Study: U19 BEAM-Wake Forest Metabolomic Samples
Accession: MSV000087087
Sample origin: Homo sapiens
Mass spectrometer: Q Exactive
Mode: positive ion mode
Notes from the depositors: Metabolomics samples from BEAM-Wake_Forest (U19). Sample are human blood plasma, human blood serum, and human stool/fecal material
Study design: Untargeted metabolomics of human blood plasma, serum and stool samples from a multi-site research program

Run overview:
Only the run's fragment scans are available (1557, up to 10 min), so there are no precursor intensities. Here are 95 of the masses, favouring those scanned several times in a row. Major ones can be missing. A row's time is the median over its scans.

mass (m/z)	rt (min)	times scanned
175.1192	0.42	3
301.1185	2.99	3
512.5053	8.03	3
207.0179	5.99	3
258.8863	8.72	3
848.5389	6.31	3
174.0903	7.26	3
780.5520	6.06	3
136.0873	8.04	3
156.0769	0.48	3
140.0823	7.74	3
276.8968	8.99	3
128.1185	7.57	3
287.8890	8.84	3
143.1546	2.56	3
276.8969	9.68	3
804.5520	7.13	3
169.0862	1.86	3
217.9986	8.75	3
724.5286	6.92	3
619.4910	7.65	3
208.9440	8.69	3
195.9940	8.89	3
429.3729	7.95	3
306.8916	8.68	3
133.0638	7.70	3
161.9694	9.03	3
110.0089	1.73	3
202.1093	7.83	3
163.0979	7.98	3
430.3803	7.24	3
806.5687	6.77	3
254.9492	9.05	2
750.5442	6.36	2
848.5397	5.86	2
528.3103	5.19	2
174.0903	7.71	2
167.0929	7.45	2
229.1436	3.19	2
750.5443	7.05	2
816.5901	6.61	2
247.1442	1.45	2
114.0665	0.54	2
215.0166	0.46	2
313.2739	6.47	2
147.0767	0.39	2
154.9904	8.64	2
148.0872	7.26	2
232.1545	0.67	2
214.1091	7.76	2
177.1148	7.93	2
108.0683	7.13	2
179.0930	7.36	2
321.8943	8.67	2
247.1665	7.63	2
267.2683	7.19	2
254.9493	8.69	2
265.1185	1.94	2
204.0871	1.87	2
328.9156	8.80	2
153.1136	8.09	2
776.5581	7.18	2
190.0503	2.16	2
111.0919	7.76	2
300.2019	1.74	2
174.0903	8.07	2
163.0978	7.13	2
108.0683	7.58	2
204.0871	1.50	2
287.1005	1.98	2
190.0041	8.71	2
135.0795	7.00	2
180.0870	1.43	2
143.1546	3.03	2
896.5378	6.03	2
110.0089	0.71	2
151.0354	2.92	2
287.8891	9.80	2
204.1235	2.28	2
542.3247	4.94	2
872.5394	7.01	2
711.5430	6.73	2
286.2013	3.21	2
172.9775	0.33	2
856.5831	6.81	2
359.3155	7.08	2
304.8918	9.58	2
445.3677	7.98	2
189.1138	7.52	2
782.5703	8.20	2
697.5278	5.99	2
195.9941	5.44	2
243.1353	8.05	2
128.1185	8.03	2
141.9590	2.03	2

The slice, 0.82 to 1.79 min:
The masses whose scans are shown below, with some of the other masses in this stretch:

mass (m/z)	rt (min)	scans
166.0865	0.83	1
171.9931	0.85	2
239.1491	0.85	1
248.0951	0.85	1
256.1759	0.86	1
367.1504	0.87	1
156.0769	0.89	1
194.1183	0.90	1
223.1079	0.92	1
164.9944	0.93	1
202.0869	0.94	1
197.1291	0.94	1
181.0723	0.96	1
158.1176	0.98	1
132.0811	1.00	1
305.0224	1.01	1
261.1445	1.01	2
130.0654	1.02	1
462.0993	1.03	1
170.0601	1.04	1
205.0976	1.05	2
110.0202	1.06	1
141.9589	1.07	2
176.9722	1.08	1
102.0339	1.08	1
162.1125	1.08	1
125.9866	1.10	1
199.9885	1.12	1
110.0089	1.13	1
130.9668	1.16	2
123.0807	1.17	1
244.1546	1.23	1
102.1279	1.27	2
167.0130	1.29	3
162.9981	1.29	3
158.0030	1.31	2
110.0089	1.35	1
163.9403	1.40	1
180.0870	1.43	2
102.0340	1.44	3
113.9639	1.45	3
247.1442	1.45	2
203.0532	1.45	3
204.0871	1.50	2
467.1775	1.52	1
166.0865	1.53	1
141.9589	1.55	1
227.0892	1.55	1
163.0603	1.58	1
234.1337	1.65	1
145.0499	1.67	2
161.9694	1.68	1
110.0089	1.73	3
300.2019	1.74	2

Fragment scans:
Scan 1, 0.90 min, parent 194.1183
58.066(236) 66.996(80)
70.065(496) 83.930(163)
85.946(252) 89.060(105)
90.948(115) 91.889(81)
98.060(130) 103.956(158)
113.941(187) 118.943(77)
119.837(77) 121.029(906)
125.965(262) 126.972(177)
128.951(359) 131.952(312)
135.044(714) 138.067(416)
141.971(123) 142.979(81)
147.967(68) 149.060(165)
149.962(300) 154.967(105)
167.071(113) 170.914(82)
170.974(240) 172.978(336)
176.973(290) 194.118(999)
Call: Best ion formula, uncertain: C11H16NO2+. A better scan would help confirm this.

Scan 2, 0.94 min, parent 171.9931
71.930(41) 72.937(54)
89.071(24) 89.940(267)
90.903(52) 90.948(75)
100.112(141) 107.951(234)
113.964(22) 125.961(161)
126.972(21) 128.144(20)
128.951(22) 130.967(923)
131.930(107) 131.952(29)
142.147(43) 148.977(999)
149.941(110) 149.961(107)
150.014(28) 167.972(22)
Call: Likely inorganic or metal-containing ion. (p = 0.80)

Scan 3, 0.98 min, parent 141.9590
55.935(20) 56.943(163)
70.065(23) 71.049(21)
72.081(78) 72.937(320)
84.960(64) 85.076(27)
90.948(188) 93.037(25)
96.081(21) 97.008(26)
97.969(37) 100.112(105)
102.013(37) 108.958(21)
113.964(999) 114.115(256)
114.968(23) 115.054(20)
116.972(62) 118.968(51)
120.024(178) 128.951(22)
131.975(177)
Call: Likely inorganic or metal-containing ion. (p = 0.80)

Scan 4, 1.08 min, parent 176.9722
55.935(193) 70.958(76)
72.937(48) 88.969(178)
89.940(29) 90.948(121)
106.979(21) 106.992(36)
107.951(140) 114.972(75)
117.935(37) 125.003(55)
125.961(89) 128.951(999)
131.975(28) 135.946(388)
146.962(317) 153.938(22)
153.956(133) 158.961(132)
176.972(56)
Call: Likely inorganic or metal-containing ion. (p = 0.80)

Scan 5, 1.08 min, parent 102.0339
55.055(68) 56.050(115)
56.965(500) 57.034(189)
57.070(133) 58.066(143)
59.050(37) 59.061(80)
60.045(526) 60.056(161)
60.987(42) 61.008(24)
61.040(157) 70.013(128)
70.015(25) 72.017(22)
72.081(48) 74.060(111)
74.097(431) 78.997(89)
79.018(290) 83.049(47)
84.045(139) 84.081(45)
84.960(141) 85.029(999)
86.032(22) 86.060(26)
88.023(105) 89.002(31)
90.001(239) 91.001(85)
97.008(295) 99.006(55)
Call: No confident formula. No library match.

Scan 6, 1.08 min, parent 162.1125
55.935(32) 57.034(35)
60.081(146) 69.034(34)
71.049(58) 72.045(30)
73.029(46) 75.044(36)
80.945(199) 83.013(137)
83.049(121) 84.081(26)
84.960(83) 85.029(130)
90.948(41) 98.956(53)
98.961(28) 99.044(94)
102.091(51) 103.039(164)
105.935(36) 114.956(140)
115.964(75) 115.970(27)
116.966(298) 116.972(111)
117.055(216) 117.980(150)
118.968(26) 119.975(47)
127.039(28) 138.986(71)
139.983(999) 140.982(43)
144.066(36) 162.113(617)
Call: The ion is C7H16NO3+. Much of the strong signal is not assigned to this ion.

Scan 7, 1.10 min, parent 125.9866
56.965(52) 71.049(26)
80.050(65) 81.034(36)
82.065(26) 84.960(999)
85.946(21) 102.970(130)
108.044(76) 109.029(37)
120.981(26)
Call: Probably not a sample metabolite as such: calcium adduct ion, CaC3H4NO2+. (p = 0.65)

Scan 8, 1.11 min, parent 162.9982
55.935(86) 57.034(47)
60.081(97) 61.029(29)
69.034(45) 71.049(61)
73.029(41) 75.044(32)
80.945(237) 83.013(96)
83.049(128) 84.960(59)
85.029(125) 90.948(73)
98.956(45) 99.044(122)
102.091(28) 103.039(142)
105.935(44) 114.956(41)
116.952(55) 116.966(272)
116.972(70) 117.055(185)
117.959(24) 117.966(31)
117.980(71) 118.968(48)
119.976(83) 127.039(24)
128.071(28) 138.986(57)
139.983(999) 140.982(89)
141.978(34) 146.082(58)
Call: Likely inorganic or metal-containing ion. A better scan would help confirm this. (p = 0.78)

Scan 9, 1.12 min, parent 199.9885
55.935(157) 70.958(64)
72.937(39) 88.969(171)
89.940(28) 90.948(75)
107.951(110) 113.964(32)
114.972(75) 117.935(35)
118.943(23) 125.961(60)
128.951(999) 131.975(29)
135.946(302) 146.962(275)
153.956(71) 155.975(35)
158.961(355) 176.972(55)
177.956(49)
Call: Likely inorganic or metal-containing ion. (p = 0.80)

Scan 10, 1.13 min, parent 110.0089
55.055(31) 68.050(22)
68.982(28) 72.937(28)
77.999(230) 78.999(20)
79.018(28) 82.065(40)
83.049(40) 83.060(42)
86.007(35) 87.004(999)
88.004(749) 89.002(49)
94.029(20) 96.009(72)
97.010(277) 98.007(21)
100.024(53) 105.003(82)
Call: Probably not a sample metabolite as such: magnesium adduct ion, MgC3H4NO2+. A better scan would help confirm this. (p = 0.92)

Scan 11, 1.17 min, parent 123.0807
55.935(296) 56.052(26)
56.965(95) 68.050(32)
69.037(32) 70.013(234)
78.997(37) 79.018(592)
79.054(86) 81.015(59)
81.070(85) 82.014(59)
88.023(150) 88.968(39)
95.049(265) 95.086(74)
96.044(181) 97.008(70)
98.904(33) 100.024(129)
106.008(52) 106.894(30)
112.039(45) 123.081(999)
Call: C8H11O+; most likely C8H10O as [M+H]+. No structure assigned.

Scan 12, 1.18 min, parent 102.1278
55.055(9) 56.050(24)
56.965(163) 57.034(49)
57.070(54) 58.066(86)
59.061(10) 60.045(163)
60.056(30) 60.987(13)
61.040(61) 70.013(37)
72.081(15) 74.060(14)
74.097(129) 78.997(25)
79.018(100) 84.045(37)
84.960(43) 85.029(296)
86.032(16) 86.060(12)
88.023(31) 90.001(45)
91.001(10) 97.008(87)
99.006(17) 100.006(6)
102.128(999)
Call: C6H16N+; most likely C6H15N as [M+H]+. No structure assigned.

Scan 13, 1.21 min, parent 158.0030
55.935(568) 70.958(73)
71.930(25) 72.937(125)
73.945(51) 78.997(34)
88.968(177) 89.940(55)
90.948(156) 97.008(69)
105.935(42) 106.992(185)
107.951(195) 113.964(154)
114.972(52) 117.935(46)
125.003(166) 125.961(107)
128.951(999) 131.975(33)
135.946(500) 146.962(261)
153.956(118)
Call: Likely inorganic or metal-containing ion. (p = 0.80)

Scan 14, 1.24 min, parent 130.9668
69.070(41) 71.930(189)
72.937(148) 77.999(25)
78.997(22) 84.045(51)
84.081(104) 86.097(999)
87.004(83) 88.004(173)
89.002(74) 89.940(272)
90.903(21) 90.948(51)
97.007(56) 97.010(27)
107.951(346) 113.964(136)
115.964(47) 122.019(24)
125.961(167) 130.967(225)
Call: Probably not a sample metabolite as such: iron adduct ion, FeC2H5NO2+. (p = 0.97)

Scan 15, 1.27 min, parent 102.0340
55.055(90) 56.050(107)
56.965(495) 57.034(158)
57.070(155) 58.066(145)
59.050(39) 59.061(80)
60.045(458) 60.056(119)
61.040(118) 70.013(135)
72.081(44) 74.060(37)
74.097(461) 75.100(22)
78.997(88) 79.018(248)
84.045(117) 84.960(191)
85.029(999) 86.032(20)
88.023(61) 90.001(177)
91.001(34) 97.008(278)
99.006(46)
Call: No confident formula. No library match.

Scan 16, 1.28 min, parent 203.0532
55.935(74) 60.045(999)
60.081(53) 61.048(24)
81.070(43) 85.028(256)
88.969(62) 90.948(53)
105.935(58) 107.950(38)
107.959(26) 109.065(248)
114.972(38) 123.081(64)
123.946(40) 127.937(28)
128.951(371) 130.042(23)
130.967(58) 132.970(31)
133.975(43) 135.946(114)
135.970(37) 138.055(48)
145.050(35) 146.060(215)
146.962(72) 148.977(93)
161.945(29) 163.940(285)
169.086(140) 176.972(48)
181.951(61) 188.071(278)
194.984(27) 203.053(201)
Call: Best ion formula, uncertain: C6H12NaO6+. This ion alone may not settle the call. Much of the strong signal is not assigned to this ion.

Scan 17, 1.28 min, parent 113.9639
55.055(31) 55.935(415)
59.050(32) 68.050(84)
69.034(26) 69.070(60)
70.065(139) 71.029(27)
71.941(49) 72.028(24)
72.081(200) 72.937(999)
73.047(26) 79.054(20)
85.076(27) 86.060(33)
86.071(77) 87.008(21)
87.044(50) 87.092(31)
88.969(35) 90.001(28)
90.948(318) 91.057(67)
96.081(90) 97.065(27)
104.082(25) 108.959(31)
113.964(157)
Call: Probably not a sample metabolite as such: iron adduct ion, FeC2H4NO+. (p = 0.97)

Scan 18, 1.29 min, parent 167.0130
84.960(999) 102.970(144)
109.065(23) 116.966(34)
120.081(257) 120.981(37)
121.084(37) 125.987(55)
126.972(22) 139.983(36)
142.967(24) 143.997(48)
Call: Probably not a sample metabolite as such: calcium adduct ion, CaC5H7N2O2+. (p = 0.86)

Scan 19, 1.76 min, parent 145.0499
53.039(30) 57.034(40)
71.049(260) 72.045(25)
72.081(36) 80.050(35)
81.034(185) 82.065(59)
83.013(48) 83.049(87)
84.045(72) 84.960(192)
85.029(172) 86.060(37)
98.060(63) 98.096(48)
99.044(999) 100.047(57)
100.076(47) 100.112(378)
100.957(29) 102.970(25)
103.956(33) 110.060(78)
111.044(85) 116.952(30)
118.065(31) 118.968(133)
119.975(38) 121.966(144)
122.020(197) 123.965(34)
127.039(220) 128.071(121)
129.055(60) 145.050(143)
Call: The ion is C6H9O4+. (p = 1.00).
Annotated peaks:
- m/z 57.034 C3H5O+ (C3H4O3 lost)
- m/z 71.049 C4H7O+ (C2H2O3 lost)
- m/z 81.034 C5H5O+ (CH2O2 + H2O lost)
- m/z 83.013 C4H3O2+ (C2H6O2 lost)
- m/z 83.049 C5H7O+ (CH2O3 lost)
- m/z 85.029 C4H5O2+ (C2H4O2 lost)
- m/z 99.044 C5H7O2+ (CH2O2 lost)
- m/z 127.039 C6H7O3+ (H2O lost)
- m/z 145.050 C6H9O4+ (precursor)

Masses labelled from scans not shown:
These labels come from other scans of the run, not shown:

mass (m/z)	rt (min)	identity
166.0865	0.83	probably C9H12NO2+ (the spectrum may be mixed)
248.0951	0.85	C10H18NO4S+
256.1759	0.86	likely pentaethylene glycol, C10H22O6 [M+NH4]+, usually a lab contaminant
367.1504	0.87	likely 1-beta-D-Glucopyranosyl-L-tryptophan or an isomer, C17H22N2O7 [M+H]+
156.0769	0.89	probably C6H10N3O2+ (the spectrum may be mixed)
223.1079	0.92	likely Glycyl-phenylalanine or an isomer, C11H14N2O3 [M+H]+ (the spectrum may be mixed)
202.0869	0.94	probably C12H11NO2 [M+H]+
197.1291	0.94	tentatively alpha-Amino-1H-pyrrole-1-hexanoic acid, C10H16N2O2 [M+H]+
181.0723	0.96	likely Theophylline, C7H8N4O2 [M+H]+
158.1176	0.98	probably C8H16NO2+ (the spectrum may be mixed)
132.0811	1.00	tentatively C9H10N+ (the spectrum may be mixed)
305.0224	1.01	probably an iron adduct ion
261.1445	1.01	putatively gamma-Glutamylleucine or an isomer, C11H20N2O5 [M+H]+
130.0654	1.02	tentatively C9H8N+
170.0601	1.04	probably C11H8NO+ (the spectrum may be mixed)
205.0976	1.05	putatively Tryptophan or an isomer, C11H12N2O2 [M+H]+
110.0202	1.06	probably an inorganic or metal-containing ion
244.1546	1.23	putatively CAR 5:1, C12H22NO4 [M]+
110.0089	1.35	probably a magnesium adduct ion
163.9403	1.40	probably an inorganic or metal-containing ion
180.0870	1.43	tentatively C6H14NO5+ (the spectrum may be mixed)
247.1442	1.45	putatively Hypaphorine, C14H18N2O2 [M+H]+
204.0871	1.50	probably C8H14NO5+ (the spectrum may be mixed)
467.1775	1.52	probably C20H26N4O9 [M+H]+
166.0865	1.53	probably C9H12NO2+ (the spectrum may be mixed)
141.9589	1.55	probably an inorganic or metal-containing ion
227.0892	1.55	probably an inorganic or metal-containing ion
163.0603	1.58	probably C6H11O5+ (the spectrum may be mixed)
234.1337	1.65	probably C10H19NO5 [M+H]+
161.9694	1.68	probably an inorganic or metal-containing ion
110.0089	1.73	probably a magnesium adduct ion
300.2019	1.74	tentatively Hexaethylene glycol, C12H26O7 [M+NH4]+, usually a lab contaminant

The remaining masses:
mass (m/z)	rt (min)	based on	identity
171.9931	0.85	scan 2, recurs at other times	probably an inorganic or metal-containing ion (perhaps background, or a peak's tail)
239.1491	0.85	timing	probably [M+H]+ of the molecule that gives 256.1759 (likely pentaethylene glycol), usually a lab contaminant
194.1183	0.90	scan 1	tentatively C11H16NO2+
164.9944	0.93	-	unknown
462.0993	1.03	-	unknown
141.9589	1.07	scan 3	probably an inorganic or metal-containing ion
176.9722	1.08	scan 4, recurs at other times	probably an inorganic or metal-containing ion (perhaps background, or a peak's tail)
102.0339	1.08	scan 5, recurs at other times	unknown (perhaps background, or a peak's tail)
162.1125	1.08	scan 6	probably C7H16NO3+ (the spectrum may be mixed)
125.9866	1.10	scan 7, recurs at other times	probably a calcium adduct ion (perhaps background, or a peak's tail)
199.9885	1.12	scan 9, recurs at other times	probably an inorganic or metal-containing ion (perhaps background, or a peak's tail)
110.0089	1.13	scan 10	probably a magnesium adduct ion
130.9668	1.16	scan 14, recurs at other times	probably an iron adduct ion (perhaps background, or a peak's tail)
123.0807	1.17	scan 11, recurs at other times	probably C8H10O [M+H]+ (perhaps background, or a peak's tail)
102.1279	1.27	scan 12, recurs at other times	probably C6H15N [M+H]+ (perhaps background, or a peak's tail)
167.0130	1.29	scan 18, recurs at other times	probably a calcium adduct ion (perhaps background, or a peak's tail)
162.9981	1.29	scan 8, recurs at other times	probably an inorganic or metal-containing ion (perhaps background, or a peak's tail)
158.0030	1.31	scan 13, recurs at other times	probably an inorganic or metal-containing ion (perhaps background, or a peak's tail)
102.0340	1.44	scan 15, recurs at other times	unknown (perhaps background, or a peak's tail)
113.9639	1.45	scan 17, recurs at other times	probably an iron adduct ion (perhaps background, or a peak's tail)
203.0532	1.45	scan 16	tentatively C6H12NaO6+ (the spectrum may be mixed)
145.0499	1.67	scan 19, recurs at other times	C6H9O4+ (perhaps background, or a peak's tail)

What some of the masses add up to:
- At 0.86 min, 2 masses probably come from one molecule, likely pentaethylene glycol (C10H22O6), usually a lab contaminant: 256.1759 [M+NH4]+ and 239.1491 [M+H]+.